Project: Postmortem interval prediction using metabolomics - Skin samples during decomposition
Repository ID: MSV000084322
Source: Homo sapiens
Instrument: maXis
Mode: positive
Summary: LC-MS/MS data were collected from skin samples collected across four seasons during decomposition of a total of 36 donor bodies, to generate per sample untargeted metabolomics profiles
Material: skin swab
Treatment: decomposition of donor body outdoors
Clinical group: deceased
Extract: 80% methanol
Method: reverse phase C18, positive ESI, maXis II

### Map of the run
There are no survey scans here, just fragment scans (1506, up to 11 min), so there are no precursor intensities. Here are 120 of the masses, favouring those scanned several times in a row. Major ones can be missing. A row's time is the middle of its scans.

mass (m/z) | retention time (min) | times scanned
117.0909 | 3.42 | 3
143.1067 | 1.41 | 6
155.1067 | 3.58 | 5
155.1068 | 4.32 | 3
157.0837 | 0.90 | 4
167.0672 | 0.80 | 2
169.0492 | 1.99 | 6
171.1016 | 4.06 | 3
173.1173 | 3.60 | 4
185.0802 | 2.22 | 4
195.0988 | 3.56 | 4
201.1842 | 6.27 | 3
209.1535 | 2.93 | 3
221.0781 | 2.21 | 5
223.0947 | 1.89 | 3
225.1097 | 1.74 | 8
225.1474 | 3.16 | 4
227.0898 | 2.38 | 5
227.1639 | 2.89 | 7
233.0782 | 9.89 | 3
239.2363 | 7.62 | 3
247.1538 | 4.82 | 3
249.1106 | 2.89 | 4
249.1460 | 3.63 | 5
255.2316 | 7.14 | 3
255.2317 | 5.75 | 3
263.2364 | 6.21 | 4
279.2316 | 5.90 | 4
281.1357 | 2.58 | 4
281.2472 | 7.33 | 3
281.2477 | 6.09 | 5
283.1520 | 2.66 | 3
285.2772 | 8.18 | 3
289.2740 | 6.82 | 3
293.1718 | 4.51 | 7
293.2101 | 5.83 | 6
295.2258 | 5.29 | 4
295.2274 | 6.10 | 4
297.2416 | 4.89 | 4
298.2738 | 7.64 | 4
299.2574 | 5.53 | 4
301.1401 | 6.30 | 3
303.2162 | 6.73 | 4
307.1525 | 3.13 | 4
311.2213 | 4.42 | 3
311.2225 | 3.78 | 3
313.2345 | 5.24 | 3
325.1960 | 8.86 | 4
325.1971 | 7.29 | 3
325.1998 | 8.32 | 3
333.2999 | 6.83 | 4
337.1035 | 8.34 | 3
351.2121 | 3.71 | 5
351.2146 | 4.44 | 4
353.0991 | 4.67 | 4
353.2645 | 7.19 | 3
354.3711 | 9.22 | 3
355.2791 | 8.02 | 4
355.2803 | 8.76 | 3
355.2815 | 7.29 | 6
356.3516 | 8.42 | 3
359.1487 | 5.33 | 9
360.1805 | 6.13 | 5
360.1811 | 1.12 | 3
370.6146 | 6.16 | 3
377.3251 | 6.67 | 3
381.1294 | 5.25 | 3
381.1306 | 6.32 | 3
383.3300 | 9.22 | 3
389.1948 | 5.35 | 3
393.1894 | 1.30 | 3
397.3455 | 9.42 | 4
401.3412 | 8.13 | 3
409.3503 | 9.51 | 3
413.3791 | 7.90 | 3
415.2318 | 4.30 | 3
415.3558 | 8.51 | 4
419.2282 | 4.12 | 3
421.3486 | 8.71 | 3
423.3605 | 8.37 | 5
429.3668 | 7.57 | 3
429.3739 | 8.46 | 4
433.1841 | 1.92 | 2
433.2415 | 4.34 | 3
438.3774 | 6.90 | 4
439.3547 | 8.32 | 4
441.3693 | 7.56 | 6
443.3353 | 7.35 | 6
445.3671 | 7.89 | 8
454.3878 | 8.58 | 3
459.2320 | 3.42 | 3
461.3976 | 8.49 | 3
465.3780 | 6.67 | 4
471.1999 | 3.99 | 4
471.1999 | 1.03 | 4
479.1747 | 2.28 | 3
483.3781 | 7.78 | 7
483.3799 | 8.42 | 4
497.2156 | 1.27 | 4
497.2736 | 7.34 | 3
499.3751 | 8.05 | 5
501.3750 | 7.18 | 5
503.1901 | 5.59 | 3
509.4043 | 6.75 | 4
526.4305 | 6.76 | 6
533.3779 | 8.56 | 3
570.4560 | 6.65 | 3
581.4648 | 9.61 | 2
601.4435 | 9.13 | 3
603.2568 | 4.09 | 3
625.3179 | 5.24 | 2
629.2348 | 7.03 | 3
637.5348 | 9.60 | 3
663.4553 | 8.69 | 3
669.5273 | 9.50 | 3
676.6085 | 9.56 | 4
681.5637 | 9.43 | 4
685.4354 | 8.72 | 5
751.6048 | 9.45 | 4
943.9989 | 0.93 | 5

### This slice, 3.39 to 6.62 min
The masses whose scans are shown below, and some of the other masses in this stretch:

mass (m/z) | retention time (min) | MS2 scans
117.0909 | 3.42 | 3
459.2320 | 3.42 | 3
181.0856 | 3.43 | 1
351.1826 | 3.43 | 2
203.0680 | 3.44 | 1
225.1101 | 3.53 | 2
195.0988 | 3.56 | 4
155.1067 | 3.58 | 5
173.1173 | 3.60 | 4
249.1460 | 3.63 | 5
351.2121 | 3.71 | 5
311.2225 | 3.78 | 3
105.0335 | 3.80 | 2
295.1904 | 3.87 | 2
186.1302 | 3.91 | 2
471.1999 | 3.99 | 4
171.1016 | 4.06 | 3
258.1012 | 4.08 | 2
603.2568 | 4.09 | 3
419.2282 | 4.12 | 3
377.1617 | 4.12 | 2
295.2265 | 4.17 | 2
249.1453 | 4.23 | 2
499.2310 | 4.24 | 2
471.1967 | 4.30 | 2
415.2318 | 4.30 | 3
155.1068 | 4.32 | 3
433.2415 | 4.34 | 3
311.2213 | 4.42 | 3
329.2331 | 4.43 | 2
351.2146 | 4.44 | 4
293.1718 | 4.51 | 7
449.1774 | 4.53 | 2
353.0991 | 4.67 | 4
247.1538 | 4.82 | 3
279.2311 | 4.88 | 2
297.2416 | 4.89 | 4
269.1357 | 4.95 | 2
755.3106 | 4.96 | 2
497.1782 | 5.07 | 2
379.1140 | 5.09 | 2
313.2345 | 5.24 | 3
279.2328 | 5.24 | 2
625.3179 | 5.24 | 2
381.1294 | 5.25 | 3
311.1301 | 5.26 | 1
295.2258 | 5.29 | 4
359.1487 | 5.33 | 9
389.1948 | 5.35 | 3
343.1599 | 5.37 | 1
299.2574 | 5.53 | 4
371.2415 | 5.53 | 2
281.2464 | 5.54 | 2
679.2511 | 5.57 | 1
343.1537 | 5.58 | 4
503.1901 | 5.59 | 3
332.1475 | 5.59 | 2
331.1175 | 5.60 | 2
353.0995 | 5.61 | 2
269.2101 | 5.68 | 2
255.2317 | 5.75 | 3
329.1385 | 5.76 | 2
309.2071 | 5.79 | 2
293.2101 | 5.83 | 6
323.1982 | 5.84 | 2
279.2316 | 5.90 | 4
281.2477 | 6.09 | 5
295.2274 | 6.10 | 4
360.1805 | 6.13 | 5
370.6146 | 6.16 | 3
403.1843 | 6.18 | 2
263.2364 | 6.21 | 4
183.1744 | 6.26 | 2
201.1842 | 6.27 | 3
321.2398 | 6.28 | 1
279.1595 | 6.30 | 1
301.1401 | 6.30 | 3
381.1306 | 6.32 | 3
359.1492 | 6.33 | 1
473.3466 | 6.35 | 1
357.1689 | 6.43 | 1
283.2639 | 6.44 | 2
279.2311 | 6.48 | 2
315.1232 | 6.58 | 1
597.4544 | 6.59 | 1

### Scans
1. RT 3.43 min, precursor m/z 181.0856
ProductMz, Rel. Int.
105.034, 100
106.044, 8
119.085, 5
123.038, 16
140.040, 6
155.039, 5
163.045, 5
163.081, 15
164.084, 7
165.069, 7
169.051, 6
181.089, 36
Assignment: C10H13O3+; most likely C10H12O3 as [M+H]+. No structure assigned. A better scan would help confirm this. Estimated probability 0.74.
Possible structures for C10H12O3 [M+H]+ (probability):
- 2-hydroxypropyl benzoate, CC(O)COC(=O)c1ccccc1 (0.15)
- O=C1C=C(O)C(=CO)C(C2CC2)C1 (0.03)
- other (0.82)

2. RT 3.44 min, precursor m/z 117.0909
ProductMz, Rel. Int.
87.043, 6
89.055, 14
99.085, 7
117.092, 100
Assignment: The ion is C6H13O2+. A better scan would help confirm this.

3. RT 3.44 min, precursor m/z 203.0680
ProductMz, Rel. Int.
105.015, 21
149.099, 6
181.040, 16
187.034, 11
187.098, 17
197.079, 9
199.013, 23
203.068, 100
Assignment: Elutes with scan 1, and the two masses fit one molecule, C10H12O3, as [M+H]+ there and [M+Na]+ here. So this ion is probably C10H12NaO3+.

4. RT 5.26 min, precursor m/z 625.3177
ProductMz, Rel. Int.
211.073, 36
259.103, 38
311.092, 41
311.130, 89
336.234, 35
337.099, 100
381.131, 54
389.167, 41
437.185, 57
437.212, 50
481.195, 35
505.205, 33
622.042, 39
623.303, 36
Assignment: Tentative composition C30H50NaO12+.

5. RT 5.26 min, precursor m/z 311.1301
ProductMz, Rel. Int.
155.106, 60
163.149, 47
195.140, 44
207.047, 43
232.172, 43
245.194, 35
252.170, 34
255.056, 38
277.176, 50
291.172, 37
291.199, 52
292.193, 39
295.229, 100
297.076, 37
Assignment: Small ions: 163.149 C12H19+. No formula scored well. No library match.

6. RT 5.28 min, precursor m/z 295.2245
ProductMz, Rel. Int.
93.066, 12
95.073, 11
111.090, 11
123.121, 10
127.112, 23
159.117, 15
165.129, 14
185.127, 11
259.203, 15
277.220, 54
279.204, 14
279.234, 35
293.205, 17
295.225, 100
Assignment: Neutral losses: 2 H2O to 259.203. Tentative composition C18H31O3+.

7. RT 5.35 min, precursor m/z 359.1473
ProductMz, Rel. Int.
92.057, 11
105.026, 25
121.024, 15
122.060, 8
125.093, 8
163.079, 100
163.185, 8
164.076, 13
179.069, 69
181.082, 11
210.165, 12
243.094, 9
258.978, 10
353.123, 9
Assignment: The ion is C20H23O6+. Some main peaks are unassigned, so the spectrum may be mixed.

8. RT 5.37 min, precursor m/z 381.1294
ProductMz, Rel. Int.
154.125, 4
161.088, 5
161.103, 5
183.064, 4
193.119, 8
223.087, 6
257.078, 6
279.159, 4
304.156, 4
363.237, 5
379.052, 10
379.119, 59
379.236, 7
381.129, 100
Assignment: The ion is C20H22NaO6+. This ion alone may not settle the call.

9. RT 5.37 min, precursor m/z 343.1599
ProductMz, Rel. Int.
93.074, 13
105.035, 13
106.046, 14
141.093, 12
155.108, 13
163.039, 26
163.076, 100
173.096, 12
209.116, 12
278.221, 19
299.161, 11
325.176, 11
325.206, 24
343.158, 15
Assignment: Small ions: 155.108 C9H15O2+, 141.093 C8H13O2+. No formula scored well. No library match.

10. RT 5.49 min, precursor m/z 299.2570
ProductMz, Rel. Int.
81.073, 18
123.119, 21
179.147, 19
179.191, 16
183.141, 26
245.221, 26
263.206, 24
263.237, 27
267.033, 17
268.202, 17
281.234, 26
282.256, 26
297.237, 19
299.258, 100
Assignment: Neutral losses: 2 H2O to 263.237. Tentative composition C18H35O3+. Some main peaks are unassigned, so the spectrum may be mixed.

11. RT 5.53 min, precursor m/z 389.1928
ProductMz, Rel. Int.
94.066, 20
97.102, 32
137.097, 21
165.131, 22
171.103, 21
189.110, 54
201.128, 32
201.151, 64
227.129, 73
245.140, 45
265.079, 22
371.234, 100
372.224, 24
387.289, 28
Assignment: Small ions: 97.102 C7H13+, 94.066 C6H8N+. No formula scored well. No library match.

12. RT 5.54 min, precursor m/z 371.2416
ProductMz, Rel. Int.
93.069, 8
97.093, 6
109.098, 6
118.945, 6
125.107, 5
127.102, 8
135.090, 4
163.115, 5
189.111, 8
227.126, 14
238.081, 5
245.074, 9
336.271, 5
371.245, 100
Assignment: Tentative composition C20H35O6+. This ion alone may not settle the call.

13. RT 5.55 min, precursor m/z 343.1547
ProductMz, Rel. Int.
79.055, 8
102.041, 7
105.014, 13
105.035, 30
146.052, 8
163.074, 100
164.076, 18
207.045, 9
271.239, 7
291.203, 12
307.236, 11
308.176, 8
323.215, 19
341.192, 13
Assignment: Likely Di(propylene glycol) dibenzoate, CC(COCC(C)OC(=O)c1ccccc1)OC(=O)c1ccccc1 or a close isomer (C20H22O5, [M+H]+). Estimated probability 0.74.
Possible structures for C20H22O5 [M+H]+ (probability):
- Di(propylene glycol) dibenzoate, CC(COCC(C)OC(=O)c1ccccc1)OC(=O)c1ccccc1 (0.43)
- 2-(2-benzoyloxypropoxy)propyl benzoate, CC(COC(=O)c1ccccc1)OCC(C)OC(=O)c1ccccc1 (0.06)
- 3-(3-benzoyloxypropoxy)propyl benzoate, O=C(OCCCOCCCOC(=O)c1ccccc1)c1ccccc1 (0.05)
- other (0.46)

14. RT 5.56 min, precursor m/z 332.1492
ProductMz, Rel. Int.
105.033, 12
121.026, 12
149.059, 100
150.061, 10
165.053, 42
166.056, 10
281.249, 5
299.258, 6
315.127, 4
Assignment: Tentative composition C18H22NO5+. A better scan would help confirm this. Estimated probability 0.79.

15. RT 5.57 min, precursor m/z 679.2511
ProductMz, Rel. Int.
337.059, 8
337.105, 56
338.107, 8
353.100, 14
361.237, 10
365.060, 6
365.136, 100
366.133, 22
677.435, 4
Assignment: C38H40NaO10+; most likely C19H20O5 as [2M+Na]+. No structure assigned. This ion alone may not settle the call. Estimated probability 0.70.

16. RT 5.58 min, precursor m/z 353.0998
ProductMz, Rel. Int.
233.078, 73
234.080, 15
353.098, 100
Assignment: C18H18NaO6+; most likely C18H18O6 as [M+Na]+. No structure assigned. A better scan would help confirm this. Estimated probability 0.71.
Possible structures for C18H18O6 [M+Na]+ (probability):
- O=C(OCCOCCOC(=O)c1ccccc1O)c1ccccc1 (in silico) (0.14)
- other (0.86)

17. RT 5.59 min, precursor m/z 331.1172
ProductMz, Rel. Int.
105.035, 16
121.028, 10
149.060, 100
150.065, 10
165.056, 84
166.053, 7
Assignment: Comes out with scan 16, and together they fit one molecule, C18H18O6, as [M+Na]+ there and [M+H]+ here. That would make the ion C18H19O6+.
Possible structures for C18H18O6 [M+H]+ (probability):
- O=C(OCCOCCOC(=O)c1ccc(O)cc1)c1ccccc1 (in silico) (0.07)
- O=C(OCCOCCOC(=O)c1ccccc1O)c1ccccc1 (in silico) (0.04)
- other (0.89)

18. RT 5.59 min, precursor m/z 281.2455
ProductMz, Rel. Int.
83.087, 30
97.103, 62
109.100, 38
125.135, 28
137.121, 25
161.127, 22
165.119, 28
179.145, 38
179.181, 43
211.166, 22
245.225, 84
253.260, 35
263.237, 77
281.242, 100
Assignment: Neutral losses: H2O to 263.237, 2 H2O to 245.225. Tentative formulas, best first: C18H33O2+ 0.89. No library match.

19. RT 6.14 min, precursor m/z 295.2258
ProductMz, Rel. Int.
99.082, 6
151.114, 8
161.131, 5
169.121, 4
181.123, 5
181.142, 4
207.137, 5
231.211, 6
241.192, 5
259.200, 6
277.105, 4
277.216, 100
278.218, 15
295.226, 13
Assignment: Neutral losses: H2O to 277.216. Assigned ions: 277.216 C18H29O2+, 231.211 C17H27+, 207.137 C13H19O2+, 181.123 C11H17O2+, 169.121 C10H17O2+, 161.131 C12H17+. C18H31O3+; most likely C18H30O3 as [M+H]+. No structure assigned. Estimated probability 0.83.

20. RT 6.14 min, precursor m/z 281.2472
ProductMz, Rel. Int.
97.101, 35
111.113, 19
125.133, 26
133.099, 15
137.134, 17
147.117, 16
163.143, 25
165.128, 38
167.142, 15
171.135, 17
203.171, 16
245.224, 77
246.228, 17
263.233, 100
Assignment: The ion is C18H33O2+.

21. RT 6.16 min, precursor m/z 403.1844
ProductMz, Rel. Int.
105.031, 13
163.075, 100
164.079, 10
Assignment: Tentative composition C21H27N2O6+. Estimated probability 0.73.

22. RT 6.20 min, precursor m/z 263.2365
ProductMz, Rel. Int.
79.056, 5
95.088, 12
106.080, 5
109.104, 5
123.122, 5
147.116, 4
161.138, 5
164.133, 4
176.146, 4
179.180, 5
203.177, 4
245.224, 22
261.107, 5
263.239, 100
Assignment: Tentative composition C18H31O+.

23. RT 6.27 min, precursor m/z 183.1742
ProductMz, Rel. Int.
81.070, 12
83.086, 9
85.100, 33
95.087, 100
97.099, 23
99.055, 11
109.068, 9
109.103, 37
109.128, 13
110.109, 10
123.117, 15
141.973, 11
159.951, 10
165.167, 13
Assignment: Small ions: 109.103 C8H13+, 95.087 C7H11+, 85.100 C6H13+, 83.086 C6H11+, 81.070 C6H9+. Tentative formulas, best first: C12H23O+ 0.93. The first would be C12H22O as [M+H]+. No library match.

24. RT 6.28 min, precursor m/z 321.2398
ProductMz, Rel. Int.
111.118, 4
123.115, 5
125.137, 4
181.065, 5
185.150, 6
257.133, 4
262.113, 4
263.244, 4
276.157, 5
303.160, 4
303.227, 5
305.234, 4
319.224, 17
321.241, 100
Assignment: Tentative composition C20H33O3+. A better scan would help confirm this.

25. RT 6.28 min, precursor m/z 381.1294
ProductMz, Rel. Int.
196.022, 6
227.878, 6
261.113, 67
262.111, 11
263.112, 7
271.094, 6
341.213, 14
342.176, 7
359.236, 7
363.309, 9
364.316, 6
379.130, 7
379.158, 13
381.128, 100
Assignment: Tentative composition C20H22NaO6+. Estimated probability 0.54.

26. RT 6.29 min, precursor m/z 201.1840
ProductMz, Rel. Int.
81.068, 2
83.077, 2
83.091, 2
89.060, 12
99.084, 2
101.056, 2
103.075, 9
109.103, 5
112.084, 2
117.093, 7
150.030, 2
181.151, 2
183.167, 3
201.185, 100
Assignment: C12H25O2+; most likely C12H24O2 as [M+H]+. No structure assigned.

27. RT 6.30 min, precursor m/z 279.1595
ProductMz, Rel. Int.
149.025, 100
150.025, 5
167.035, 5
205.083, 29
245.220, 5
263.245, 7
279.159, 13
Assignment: Assigned ions: 167.035 C8H7O4+, 149.025 C8H5O3+. Tentatively Dibutyl phthalate, CCCCOC(=O)c1ccccc1C(=O)OCCCC or a related isomer (C16H22O4, [M+H]+). Estimated probability 0.52. Class: Benzene and substituted derivatives.
Possible structures for C16H22O4 [M+H]+ (probability):
- Dibutyl phthalate, CCCCOC(=O)c1ccccc1C(=O)OCCCC (0.32)
- Diisobutyl phthalate, CC(C)COC(=O)c1ccccc1C(=O)OCC(C)C (0.06)
- Butyl isobutyl phthalate, CCCCOC(=O)c1ccccc1C(=O)OCC(C)C (0.03)
- Octyl hydrogen phthalate, CCCCCCCCOC(=O)c1ccccc1C(=O)O (0.03)
- other (0.56)

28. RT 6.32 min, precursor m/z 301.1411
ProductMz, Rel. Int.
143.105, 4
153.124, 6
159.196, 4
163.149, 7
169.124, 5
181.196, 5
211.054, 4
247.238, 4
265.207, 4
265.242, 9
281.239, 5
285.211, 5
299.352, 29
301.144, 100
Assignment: Elutes with scan 27, and together they fit one molecule, C16H22O4, as [M+H]+ there and [M+Na]+ here. So this ion is probably C16H22NaO4+.

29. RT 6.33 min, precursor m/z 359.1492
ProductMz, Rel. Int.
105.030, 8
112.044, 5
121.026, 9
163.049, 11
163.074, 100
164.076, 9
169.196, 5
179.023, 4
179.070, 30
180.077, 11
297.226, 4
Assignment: C20H23O6+; most likely C20H22O6 as [M+H]+. No structure assigned. A better scan would help confirm this. Estimated probability 0.75.

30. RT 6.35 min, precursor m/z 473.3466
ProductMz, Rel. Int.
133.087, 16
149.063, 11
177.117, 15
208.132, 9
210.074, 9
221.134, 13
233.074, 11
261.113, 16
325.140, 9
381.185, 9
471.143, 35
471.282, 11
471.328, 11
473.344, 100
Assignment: Tentative composition C26H49O7+. A better scan would help confirm this.

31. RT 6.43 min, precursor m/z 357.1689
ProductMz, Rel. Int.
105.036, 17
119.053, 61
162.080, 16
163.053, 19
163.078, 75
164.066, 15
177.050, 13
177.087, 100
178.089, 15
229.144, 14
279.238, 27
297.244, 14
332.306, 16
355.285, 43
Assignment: Tentative composition C21H25O5+. Some main peaks are unassigned, so the spectrum may be mixed.

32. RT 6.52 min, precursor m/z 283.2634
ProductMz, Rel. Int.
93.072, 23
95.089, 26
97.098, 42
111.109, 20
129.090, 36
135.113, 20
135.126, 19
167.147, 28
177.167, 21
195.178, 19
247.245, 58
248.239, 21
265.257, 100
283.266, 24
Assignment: Neutral losses: 2 H2O to 247.245. No formula scored well. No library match.

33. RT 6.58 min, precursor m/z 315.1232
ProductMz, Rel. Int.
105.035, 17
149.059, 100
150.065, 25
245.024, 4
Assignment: Likely Diethylene glycol dibenzoate, O=C(OCCOCCOC(=O)c1ccccc1)c1ccccc1 (C18H18O5, [M+H]+). Estimated probability 0.88.
Possible structures for C18H18O5 [M+H]+ (probability):
- Diethylene glycol dibenzoate, O=C(OCCOCCOC(=O)c1ccccc1)c1ccccc1 (0.88)
- other (0.12)

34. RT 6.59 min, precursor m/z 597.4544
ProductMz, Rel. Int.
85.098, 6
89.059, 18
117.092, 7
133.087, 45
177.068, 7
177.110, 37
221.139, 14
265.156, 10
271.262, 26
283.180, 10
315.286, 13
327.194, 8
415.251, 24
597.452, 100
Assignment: Tentative composition C31H65O10+. Estimated probability 0.59. Class: Organooxygen compounds.
Possible structures for C31H64O10 [M+H]+ (probability):
- CCCCCCCCCCCCCOCCOCCOCCOCCOCCOCCOCCOCCOCCO (0.29)
- CCCCCCCOCCOCCOCCOCCOCCOCCOCCOCCOCCOCCCCCC (0.03)
- other (0.68)

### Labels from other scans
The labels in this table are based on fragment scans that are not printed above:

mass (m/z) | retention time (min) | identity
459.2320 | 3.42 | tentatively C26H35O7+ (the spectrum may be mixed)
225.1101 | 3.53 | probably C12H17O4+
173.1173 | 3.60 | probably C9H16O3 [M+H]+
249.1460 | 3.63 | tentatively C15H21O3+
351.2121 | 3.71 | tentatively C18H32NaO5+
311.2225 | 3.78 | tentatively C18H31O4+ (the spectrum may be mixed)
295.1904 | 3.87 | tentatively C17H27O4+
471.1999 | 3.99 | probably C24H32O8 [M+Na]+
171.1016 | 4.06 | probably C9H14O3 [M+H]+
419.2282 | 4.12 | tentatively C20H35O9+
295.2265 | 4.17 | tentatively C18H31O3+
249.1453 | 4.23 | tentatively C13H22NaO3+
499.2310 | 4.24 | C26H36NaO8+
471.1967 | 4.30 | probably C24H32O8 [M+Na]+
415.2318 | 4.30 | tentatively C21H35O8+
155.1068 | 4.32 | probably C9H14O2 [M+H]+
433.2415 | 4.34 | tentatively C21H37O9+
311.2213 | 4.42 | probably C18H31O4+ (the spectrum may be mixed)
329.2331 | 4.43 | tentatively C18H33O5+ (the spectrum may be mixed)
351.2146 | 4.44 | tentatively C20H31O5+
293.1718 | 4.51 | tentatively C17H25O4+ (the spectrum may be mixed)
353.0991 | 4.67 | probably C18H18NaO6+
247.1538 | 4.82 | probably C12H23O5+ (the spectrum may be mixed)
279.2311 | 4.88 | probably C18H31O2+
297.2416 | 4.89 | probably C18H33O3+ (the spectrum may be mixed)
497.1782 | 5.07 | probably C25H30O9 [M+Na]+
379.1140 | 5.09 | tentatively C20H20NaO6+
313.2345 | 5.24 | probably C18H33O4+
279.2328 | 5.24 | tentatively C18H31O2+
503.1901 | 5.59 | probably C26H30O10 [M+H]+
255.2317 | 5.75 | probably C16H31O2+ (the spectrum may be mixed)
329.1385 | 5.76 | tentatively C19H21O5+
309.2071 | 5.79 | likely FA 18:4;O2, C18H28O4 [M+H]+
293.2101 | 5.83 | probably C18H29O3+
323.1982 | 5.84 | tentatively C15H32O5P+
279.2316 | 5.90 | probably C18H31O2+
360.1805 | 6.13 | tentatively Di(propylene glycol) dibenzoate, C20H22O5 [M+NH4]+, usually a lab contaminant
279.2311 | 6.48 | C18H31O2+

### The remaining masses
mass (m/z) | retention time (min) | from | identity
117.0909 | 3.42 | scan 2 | probably C6H13O2+
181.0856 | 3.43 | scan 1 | probably C10H12O3 [M+H]+
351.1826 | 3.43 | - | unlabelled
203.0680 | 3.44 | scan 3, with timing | probably [M+Na]+ of the molecule that gives 181.0856 (C10H12O3)
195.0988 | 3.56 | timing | probably [M+Na]+ of the molecule that gives 173.1173 (C9H16O3)
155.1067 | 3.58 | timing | probably [M+H-H2O]+ of the molecule that gives 173.1173 (C9H16O3)
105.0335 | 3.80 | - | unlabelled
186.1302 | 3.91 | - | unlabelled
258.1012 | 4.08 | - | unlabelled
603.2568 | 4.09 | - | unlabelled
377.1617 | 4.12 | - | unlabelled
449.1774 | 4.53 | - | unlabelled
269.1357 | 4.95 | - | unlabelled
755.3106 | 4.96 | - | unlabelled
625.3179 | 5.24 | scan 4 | tentatively C30H50NaO12+
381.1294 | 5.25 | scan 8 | probably C20H22NaO6+
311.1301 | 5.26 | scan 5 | unlabelled
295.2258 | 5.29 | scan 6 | tentatively C18H31O3+
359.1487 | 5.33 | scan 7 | probably C20H23O6+ (the spectrum may be mixed)
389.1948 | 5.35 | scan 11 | unlabelled
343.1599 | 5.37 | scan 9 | unlabelled
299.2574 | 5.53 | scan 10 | tentatively C18H35O3+ (the spectrum may be mixed)
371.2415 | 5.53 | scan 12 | tentatively C20H35O6+
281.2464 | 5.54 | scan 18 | unlabelled
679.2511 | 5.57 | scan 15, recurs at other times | probably C19H20O5 [2M+Na]+ (perhaps background, or a peak's tail)
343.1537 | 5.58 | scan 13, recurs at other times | likely Di(propylene glycol) dibenzoate or an isomer, C20H22O5 [M+H]+, usually a lab contaminant (perhaps background, or a peak's tail)
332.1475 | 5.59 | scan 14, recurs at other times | tentatively C18H22NO5+ (perhaps background, or a peak's tail)
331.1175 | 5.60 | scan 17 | probably C18H18O6 [M+H]+
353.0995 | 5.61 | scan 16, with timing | probably [M+Na]+ of the molecule that gives 331.1175 (C18H18O6)
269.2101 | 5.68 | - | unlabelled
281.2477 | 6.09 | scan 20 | probably C18H33O2+
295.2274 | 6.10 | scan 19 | probably C18H30O3 [M+H]+
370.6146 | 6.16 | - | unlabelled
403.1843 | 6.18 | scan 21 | tentatively C21H27N2O6+
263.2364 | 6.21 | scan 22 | tentatively C18H31O+
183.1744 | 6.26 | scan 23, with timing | probably [M+H-H2O]+ of the molecule that gives 201.1842 (C12H24O2)
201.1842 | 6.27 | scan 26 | probably C12H24O2 [M+H]+
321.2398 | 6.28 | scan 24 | tentatively C20H33O3+
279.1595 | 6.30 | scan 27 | tentatively Dibutyl phthalate or an isomer, C16H22O4 [M+H]+, usually a lab contaminant
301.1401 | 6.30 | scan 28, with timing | probably [M+Na]+ of the molecule that gives 279.1595 (tentatively Dibutyl phthalate or an isomer), usually a lab contaminant
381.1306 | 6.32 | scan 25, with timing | probably [M+Na]+ of the molecule that gives 359.1492 (C20H22O6)
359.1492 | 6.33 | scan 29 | probably C20H22O6 [M+H]+
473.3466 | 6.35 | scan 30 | tentatively C26H49O7+
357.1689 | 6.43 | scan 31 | tentatively C21H25O5+ (the spectrum may be mixed)
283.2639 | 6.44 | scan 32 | unlabelled
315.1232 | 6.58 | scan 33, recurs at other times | likely Diethylene glycol dibenzoate, C18H18O5 [M+H]+, usually a lab contaminant (perhaps background, or a peak's tail)
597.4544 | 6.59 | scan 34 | tentatively C31H65O10+, in a PEG-type series, so probably a contaminant

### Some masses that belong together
- At 3.43 min, 2 masses probably come from one molecule, C10H12O3: 181.0856 [M+H]+ and 203.0680 [M+Na]+.
- At 3.60 min, 3 masses probably come from one molecule, C9H16O3: 173.1173 [M+H]+, 195.0988 [M+Na]+ and 155.1067 [M+H-H2O]+.
- At 5.60 min, 2 masses probably come from one molecule, C18H18O6: 331.1175 [M+H]+ and 353.0995 [M+Na]+.
- At 6.27 min, 2 masses probably come from one molecule, C12H24O2: 201.1842 [M+H]+ and 183.1744 [M+H-H2O]+.
- At 6.30 min, 2 masses probably come from one molecule, tentatively Dibutyl phthalate or an isomer (C16H22O4), usually a lab contaminant: 279.1595 [M+H]+ and 301.1401 [M+Na]+.
- At 6.33 min, 2 masses probably come from one molecule, C20H22O6: 359.1492 [M+H]+ and 381.1306 [M+Na]+.